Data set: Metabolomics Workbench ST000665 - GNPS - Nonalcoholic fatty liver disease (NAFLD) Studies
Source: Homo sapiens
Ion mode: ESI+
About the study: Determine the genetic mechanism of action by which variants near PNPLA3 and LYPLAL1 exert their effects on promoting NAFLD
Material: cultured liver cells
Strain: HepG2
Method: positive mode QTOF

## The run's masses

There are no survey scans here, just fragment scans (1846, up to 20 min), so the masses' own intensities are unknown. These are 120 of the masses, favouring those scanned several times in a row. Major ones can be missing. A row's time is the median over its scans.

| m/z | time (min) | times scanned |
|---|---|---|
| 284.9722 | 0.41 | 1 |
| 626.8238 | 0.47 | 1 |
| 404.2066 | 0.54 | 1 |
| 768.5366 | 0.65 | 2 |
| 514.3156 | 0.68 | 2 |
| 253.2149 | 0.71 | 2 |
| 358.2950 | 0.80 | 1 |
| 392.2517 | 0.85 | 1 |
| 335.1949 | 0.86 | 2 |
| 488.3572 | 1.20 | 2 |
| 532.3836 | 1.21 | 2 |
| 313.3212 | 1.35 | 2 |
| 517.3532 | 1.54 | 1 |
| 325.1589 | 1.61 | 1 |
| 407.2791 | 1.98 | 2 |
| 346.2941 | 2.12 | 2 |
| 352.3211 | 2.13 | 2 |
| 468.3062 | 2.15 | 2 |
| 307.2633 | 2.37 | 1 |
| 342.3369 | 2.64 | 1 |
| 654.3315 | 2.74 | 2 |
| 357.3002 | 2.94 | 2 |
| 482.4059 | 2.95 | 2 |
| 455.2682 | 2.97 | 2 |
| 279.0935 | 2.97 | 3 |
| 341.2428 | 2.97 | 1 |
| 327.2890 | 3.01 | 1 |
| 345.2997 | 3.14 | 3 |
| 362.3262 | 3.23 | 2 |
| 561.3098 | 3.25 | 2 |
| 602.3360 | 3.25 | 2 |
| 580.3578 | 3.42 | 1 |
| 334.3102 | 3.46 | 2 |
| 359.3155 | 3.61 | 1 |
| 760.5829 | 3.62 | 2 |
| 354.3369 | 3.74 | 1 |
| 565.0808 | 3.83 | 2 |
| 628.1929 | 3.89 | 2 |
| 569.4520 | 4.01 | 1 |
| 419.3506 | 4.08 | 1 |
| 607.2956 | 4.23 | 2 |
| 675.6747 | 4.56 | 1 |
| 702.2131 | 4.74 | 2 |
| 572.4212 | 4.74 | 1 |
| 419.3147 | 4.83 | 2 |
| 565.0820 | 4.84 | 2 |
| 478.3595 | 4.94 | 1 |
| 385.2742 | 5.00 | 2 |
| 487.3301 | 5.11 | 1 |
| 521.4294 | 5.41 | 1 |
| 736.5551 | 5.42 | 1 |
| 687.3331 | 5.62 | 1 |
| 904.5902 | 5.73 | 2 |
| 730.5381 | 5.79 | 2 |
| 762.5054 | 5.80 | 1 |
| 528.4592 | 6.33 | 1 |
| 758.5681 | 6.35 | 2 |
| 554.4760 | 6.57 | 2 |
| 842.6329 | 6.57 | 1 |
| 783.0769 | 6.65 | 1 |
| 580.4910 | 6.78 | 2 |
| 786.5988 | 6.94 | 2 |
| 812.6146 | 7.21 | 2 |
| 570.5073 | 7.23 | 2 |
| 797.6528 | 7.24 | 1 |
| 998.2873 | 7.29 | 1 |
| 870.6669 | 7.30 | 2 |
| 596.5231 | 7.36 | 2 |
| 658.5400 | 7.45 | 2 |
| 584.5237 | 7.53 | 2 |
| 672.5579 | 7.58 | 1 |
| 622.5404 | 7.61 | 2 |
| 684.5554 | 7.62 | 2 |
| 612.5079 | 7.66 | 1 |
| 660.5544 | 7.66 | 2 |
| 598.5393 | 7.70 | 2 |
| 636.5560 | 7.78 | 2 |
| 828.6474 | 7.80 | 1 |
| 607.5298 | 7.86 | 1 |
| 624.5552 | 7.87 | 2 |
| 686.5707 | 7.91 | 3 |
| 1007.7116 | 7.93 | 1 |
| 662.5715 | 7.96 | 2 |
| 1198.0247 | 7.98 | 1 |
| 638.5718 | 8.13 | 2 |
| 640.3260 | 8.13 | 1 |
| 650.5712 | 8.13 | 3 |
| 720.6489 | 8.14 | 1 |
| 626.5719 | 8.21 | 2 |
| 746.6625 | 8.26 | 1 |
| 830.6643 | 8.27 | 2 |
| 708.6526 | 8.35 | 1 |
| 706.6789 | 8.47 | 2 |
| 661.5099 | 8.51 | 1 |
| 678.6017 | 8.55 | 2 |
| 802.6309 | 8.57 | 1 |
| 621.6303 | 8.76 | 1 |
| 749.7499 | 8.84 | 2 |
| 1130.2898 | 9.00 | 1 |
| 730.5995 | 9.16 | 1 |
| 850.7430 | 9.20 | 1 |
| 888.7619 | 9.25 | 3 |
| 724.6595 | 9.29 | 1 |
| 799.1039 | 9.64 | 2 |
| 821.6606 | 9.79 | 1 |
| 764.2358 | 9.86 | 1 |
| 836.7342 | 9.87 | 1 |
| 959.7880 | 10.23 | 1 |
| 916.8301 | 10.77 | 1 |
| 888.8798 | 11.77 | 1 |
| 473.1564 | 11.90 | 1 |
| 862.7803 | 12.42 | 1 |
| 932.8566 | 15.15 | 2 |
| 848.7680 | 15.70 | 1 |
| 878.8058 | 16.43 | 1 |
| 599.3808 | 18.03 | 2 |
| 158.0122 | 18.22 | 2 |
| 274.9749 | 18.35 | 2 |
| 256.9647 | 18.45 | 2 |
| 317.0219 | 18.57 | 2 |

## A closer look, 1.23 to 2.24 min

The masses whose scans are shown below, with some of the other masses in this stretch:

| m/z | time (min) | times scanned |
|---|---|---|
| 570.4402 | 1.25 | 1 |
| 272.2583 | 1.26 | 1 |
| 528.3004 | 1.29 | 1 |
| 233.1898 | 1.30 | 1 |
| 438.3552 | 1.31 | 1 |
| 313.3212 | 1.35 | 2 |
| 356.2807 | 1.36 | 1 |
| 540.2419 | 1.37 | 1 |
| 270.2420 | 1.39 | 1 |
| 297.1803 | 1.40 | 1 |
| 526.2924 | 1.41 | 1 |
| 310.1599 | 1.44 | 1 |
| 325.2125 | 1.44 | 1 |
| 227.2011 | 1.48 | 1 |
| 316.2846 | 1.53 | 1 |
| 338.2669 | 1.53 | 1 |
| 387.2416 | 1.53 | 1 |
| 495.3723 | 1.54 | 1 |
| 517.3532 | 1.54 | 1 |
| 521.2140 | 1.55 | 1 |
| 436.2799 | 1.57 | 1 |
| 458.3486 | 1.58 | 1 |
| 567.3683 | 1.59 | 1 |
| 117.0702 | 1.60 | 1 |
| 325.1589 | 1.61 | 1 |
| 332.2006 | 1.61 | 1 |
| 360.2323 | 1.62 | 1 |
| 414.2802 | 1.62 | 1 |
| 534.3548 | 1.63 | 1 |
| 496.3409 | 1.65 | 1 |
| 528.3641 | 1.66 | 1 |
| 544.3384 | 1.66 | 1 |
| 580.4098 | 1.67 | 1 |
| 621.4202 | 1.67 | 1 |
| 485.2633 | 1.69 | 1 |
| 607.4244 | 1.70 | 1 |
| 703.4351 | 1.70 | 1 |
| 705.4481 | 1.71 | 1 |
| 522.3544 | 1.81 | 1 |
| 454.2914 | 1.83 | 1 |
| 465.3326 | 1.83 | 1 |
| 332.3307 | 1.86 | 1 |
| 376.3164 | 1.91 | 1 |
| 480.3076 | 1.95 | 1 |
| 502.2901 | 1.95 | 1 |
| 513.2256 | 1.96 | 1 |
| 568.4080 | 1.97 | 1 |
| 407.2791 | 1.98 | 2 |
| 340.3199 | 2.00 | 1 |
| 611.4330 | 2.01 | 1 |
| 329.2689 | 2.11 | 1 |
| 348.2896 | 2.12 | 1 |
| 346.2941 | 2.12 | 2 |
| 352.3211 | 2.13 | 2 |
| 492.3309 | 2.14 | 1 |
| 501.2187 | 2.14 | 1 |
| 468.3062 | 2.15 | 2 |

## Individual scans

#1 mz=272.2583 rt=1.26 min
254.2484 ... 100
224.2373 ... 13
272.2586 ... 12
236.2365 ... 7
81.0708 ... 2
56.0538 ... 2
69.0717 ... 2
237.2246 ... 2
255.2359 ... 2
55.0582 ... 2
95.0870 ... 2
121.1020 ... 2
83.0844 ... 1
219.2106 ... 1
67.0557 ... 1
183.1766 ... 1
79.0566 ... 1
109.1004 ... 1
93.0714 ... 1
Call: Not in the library, but it fragments like 1-(hydroxyamino)pentadecan-2-ol (CCCCCCCCCCCCCC(O)CNO) offset by +12.0000 = +C. Ion C16H34NO2+, neutral C16H33NO2. The link is tentative.
Peaks:
- 81.0708 C6H9+
- 109.1004 C8H13+
- 121.1020 C9H13+
- 224.2373 C15H30N+ (loss of CH4O2)
- 236.2365 C16H30N+ (loss of 2 H2O)
- 254.2484 C16H32NO+ (loss of H2O)
- 272.2586 C16H34NO2+ precursor

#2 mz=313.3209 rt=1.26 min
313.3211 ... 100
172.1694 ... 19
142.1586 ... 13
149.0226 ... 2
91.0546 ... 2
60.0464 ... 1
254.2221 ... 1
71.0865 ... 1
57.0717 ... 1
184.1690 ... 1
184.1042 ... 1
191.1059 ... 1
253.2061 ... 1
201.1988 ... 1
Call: C19H41N2O+; most likely C19H40N2O as [M+H]+. No structure assigned. Class: Carboxylic acids and derivatives.
Peaks:
- 71.0865 C5H11+
- 91.0546 C7H7+
- 142.1586 C9H20N+
- 172.1694 C10H22NO+
- 313.3211 C19H41N2O+ precursor
Chance of each structure for C19H40N2O [M+H]+:
- CCCCCCCCNCCC(=O)NCCCCCCCC (in silico) 0.10
- other 0.90

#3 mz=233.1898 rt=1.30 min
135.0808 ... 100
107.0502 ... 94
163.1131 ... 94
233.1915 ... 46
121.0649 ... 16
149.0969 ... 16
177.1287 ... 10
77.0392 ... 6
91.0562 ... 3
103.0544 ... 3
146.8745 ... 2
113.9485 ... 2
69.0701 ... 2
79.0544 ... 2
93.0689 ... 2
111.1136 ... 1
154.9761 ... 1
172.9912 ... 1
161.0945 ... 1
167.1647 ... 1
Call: The ion is C16H25O+.
Peaks:
- 77.0392 C6H5+
- 107.0502 C7H7O+
- 121.0649 C8H9O+
- 135.0808 C9H11O+ (loss of C7H14)
- 149.0969 C10H13O+ (loss of C6H12)
- 163.1131 C11H15O+ (loss of C5H10)
- 177.1287 C12H17O+ (loss of C4H8)
- 233.1915 C16H25O+ precursor

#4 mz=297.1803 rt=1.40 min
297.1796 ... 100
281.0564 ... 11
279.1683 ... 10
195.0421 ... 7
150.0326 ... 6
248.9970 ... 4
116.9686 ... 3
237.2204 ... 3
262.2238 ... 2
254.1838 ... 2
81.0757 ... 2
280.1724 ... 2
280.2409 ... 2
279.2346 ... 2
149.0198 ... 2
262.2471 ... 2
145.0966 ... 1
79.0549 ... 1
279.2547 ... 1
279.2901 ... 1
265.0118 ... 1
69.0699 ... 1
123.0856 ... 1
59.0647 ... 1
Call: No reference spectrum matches. Formula: undetermined. Fragments with one fitting formula: 145.0966 C6H13N2O2+, 79.0549 C6H7+, 69.0699 C5H9+.

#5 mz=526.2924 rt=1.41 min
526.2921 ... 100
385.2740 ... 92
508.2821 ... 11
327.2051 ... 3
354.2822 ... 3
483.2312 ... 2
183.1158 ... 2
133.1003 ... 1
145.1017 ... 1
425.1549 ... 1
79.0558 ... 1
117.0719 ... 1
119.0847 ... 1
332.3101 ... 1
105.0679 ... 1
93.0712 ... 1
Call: Lipid: LPE 22:6 (C27H44NO7P, [M+H]+).
Peaks:
- 385.2740 C25H37O3+
- 508.2821 C27H43NO6P+ (loss of H2O)
- 526.2921 C27H45NO7P+ precursor

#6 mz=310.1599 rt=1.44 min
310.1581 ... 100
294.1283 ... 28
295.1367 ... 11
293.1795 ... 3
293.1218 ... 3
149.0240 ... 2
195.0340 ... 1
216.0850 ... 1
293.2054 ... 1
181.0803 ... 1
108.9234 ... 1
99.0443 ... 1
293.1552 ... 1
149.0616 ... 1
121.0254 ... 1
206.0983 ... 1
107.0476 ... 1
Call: Tentative composition C23H20N+.
Peaks:
- 294.1283 C22H16N+ (loss of CH4)
- 295.1367 C22H17N+•
- 310.1581 C23H20N+ precursor

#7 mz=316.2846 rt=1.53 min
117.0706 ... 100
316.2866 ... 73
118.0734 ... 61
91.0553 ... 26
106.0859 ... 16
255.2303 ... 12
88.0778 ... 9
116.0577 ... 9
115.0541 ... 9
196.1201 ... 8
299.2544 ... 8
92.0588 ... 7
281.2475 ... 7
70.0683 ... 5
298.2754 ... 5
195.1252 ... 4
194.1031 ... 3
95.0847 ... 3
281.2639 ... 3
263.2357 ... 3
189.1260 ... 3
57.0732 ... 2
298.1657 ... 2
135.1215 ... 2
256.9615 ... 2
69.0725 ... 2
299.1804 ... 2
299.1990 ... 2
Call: The ion is C18H38NO3+.
Peaks:
- 91.0553 C7H7+
- 106.0859 C4H12NO2+
- 117.0706 C9H9+
- 281.2475 C18H33O2+ (loss of H2O + NH3)
- 298.2754 C18H36NO2+ (loss of H2O)
- 316.2866 C18H38NO3+ precursor

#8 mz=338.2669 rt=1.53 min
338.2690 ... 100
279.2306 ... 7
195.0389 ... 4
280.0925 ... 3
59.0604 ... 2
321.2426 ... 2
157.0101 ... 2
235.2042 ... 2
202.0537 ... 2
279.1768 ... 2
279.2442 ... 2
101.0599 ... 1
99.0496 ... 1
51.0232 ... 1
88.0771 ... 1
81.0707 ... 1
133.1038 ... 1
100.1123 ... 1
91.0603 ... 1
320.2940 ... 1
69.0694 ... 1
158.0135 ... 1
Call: The ion is C18H37NNaO3+. Another ion of the same compound would help confirm this.

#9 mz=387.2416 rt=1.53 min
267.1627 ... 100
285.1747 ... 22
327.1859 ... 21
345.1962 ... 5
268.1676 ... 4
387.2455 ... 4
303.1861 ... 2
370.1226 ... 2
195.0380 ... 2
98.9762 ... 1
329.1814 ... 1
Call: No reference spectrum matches. Formula candidates: C18H35N4O3S+, score 0.17.

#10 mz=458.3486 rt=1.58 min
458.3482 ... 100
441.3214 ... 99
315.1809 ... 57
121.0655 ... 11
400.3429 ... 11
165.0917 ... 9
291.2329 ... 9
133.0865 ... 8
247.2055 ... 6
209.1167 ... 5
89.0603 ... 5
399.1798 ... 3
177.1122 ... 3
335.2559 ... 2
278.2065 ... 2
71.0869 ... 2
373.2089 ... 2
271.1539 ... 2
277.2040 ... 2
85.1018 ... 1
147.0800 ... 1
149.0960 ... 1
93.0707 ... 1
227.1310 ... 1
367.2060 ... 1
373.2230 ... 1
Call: C25H48NO6+; most likely C25H44O6 as [M+NH4]+. No structure assigned. Class: Benzene and substituted derivatives.
Peaks:
- 121.0655 C8H9O+
- 165.0917 C10H13O2+
- 209.1167 C12H17O3+
- 247.2055 C17H27O+
- 315.1809 C16H27O6+
- 400.3429 C23H46NO4+ (loss of C2H2O2)
- 441.3214 C25H45O6+ (loss of NH3)
- 458.3482 C25H48NO6+ precursor
Chance of each structure for C25H44O6 [M+NH4]+:
- CCCCCCC(C)(C)c1ccc(OCCOCCOCCOCCOCCO)cc1 0.50
- CCCCCCCCCc1ccc(OCCOCCOCCOCCOCCO)cc1 0.06
- CCC(C)CCC(CC)c1ccc(OCCOCCOCCOCCOCCO)cc1 0.04
- CCCCCC(C)(CC)c1ccc(OCCOCCOCCOCCOCCO)cc1 0.04
- other 0.36

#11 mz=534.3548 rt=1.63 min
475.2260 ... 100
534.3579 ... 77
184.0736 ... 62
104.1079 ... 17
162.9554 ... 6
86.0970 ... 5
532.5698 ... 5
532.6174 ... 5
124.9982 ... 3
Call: Level 3: LPC 19:2 | C27H52NO7P | [M+H]+.
Peaks:
- 86.0970 C5H12N+
- 104.1079 C5H14NO+
- 184.0736 C5H15NO4P+
- 534.3579 C27H53NO7P+ precursor

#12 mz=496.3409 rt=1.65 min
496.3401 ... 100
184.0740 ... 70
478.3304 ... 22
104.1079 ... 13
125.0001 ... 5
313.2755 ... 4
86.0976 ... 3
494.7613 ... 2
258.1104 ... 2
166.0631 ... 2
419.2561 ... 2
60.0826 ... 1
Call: Lipid: LPC 16:0 (C24H50NO7P, [M+H]+). Branching and the place of the chain on the backbone are not determined.
Peaks:
- 86.0976 C5H12N+
- 104.1079 C5H14NO+
- 125.0001 C2H6O4P+
- 184.0740 C5H15NO4P+
- 313.2755 C19H37O3+
- 478.3304 C24H49NO6P+ (loss of H2O)
- 496.3401 C24H51NO7P+ precursor

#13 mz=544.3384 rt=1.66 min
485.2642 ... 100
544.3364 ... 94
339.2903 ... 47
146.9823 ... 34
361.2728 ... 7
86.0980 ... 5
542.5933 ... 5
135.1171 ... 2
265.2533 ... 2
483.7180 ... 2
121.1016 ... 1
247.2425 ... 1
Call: The ion is C26H52NNaO7P+. Class: Glycerophospholipids.
Peaks:
- 146.9823 C2H5NaO4P+
- 339.2903 C21H39O3+
- 485.2642 C23H43NaO7P+ (loss of C3H9N)
- 544.3364 C26H52NNaO7P+ precursor

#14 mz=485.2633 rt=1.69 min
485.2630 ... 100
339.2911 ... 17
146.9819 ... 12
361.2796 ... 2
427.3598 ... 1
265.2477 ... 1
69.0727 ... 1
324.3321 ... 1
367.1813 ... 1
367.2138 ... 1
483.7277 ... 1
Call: C23H43NaO7P+; most likely C23H43O7P as [M+Na]+. No structure assigned. Class: Glycerophospholipids.
Peaks:
- 146.9819 C2H5NaO4P+
- 339.2911 C21H39O3+
- 485.2630 C23H43NaO7P+ precursor
Chance of each structure for C23H43O7P [M+Na]+:
- CCCCCCCCC=CCCCCCCCC(=O)OCC(O)COP1(=O)OCCO1 (in silico) 0.17
- C=COP(=O)(O)OCC(O)COC(=O)CCCCCCCC=CCCCCCCCC (in silico) 0.03
- other 0.80

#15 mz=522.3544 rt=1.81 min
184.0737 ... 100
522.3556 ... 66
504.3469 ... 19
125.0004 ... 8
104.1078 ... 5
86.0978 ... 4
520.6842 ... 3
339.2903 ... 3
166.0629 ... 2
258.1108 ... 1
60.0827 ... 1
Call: LPC 18:1, C26H52NO7P, [M+H]+; lysophosphatidylcholine by its class-specific fragments. Double-bond position and branching are not determined.
Peaks:
- 104.1078 C5H14NO+
- 125.0004 C2H6O4P+
- 184.0737 C5H15NO4P+
- 504.3469 C26H51NO6P+ (loss of H2O)
- 522.3556 C26H53NO7P+ precursor

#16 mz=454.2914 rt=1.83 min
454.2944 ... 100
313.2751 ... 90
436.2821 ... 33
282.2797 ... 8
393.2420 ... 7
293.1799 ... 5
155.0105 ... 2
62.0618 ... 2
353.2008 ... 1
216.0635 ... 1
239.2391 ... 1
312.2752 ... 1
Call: Lipid: LPE 16:0 (C21H44NO7P, [M+H]+).
Peaks:
- 282.2797 C18H36NO+
- 313.2751 C19H37O3+
- 393.2420 C19H38O6P+ (loss of C2H7NO)
- 436.2821 C21H43NO6P+ (loss of H2O)
- 454.2944 C21H45NO7P+ precursor

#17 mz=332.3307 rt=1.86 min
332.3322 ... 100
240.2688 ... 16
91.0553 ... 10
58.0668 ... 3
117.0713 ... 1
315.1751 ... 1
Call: Benzyl-dimethyl-tetradecylammonium, CCCCCCCCCCCCCC[N+](C)(C)Cc1ccccc1 or a close isomer (C23H42N, [M]+). Class: Benzene and substituted derivatives.
Peaks:
- 91.0553 C7H7+
- 240.2688 C16H34N+ (loss of C7H8)
- 332.3322 C23H42N+ precursor

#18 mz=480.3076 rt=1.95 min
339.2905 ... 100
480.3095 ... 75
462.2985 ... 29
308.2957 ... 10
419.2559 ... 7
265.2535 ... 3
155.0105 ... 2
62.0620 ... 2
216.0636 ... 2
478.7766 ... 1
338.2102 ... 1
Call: Lipid: LPE 18:1 (C23H46NO7P, [M+H]+).
Peaks:
- 308.2957 C20H38NO+
- 339.2905 C21H39O3+
- 419.2559 C21H40O6P+ (loss of C2H7NO)
- 462.2985 C23H45NO6P+ (loss of H2O)
- 480.3095 C23H47NO7P+ precursor

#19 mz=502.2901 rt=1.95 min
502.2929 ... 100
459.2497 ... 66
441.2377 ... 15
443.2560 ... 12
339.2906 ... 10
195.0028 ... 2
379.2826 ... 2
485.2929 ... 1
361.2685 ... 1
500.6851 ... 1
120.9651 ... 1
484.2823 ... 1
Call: Elutes with scan 18, and together they fit one molecule, C23H46NO7P, as [M+H]+ there and [M+Na]+ here. C23H46NO7P, seen as [M+Na]+: LPE 18:1. Compound class: lysophosphatidylethanolamine.
Peaks:
- 195.0028 C3H9NaO6P+
- 339.2906 C21H39O3+
- 379.2826 C21H40NaO4+
- 441.2377 C21H39NaO6P+ (loss of C2H7NO)
- 459.2497 C21H41NaO7P+ (loss of C2H5N)
- 502.2929 C23H46NNaO7P+ precursor

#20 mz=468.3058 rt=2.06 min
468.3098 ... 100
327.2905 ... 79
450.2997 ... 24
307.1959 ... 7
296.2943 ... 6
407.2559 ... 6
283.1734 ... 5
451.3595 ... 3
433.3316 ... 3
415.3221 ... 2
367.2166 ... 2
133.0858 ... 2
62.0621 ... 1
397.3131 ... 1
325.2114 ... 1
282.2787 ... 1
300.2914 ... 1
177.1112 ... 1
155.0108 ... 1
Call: LPE 17:0, C22H46NO7P, [M+H]+; lysophosphatidylethanolamine by its class-specific fragments. Branching and the place of the chain on the backbone are not determined.
Peaks:
- 296.2943 C19H38NO+
- 327.2905 C20H39O3+
- 407.2559 C20H40O6P+ (loss of C2H7NO)
- 450.2997 C22H45NO6P+ (loss of H2O)
- 468.3098 C22H47NO7P+ precursor

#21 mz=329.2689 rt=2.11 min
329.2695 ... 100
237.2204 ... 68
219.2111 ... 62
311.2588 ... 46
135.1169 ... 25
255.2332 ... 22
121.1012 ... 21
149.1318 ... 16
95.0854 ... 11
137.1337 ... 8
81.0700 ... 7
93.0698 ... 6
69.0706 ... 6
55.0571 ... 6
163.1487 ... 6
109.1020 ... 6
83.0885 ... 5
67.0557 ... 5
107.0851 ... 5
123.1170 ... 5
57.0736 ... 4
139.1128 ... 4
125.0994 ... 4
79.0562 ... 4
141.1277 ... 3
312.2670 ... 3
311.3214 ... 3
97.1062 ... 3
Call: C19H37O4+; most likely C19H36O4 as [M+H]+. No structure assigned. Class: Glycerolipids.
Peaks:
- 69.0706 C5H9+
- 81.0700 C6H9+
- 93.0698 C7H9+
- 95.0854 C7H11+
- 107.0851 C8H11+
- 109.1020 C8H13+
- 121.1012 C9H13+
- 123.1170 C9H15+
- 135.1169 C10H15+
- 137.1337 C10H17+
- 139.1128 C9H15O+
- 141.1277 C9H17O+
- 149.1318 C11H17+
- 163.1487 C12H19+
- 219.2111 C16H27+
- 237.2204 C16H29O+ (loss of C3H8O3)
- 255.2332 C16H31O2+ (loss of C3H6O2)
- 311.2588 C19H35O3+ (loss of H2O)
- 329.2695 C19H37O4+ precursor

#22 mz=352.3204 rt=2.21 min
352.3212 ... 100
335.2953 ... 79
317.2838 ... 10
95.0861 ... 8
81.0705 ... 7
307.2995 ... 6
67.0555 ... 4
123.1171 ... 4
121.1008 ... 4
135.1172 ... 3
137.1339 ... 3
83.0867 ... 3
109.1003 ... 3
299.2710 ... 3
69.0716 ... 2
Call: The ion is C22H42NO2+.
Peaks:
- 81.0705 C6H9+
- 95.0861 C7H11+
- 121.1008 C9H13+
- 123.1171 C9H15+
- 307.2995 C21H39O+ (loss of CH3NO)
- 317.2838 C22H37O+ (loss of H2O + NH3)
- 335.2953 C22H39O2+ (loss of NH3)
- 352.3212 C22H42NO2+ precursor

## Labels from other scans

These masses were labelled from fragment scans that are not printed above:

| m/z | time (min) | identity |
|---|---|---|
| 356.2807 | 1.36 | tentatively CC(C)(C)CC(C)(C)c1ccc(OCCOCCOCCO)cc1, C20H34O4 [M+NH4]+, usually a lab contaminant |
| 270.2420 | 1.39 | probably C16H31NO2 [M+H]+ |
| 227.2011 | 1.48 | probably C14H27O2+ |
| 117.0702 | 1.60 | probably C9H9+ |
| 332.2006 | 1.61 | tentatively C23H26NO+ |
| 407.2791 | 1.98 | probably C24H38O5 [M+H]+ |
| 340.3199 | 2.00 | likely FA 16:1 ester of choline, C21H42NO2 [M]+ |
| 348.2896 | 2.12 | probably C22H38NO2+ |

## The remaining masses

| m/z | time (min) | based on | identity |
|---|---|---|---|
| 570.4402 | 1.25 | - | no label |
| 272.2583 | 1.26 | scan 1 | C16H34NO2+ |
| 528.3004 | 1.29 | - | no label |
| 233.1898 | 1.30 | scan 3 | C16H25O+ |
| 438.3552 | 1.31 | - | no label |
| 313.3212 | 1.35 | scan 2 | probably C19H40N2O [M+H]+ |
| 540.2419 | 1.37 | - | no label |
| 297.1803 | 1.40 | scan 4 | no label |
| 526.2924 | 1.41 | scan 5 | LPE 22:6, C27H44NO7P [M+H]+ |
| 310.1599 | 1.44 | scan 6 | tentatively C23H20N+ |
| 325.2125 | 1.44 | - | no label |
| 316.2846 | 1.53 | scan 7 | C18H38NO3+ |
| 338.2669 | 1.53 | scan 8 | probably C18H37NNaO3+ |
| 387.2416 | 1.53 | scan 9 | no label |
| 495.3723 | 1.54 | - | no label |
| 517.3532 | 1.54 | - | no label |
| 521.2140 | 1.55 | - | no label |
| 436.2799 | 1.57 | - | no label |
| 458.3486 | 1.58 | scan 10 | probably C25H44O6 [M+NH4]+ |
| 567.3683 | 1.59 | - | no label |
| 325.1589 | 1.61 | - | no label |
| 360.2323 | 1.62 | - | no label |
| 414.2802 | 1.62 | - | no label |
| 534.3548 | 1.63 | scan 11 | LPC 19:2, C27H52NO7P [M+H]+ |
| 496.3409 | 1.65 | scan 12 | LPC 16:0, C24H50NO7P [M+H]+ |
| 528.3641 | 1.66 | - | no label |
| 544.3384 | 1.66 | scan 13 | C26H52NNaO7P+ |
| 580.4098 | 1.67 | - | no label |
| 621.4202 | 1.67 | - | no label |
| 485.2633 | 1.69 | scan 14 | probably C23H43O7P [M+Na]+ |
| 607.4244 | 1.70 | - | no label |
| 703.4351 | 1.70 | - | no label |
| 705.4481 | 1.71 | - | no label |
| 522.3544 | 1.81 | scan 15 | LPC 18:1, C26H52NO7P [M+H]+ |
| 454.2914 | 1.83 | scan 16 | LPE 16:0, C21H44NO7P [M+H]+ |
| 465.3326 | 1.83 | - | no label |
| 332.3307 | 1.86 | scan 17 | Benzyl-dimethyl-tetradecylammonium or an isomer, C23H42N [M]+, usually a lab contaminant |
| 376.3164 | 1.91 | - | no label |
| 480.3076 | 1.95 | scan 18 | LPE 18:1, C23H46NO7P [M+H]+ |
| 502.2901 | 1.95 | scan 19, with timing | probably [M+Na]+ of the molecule that gives 480.3076 (LPE 18:1) |
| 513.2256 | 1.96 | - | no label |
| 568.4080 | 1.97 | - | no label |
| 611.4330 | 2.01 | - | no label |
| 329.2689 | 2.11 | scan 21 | probably C19H36O4 [M+H]+ |
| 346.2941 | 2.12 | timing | probably [M+NH4]+ of the molecule that gives 329.2689 (C19H36O4) |
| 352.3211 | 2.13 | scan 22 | C22H42NO2+ |
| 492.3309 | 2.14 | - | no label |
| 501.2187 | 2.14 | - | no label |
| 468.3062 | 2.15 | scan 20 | LPE 17:0, C22H46NO7P [M+H]+ |

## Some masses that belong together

- At 1.95 min, 2 masses probably come from one molecule, LPE 18:1 (C23H46NO7P): 480.3076 [M+H]+ and 502.2901 [M+Na]+.
- At 2.11 min, 2 masses probably come from one molecule, C19H36O4: 329.2689 [M+H]+ and 346.2941 [M+NH4]+.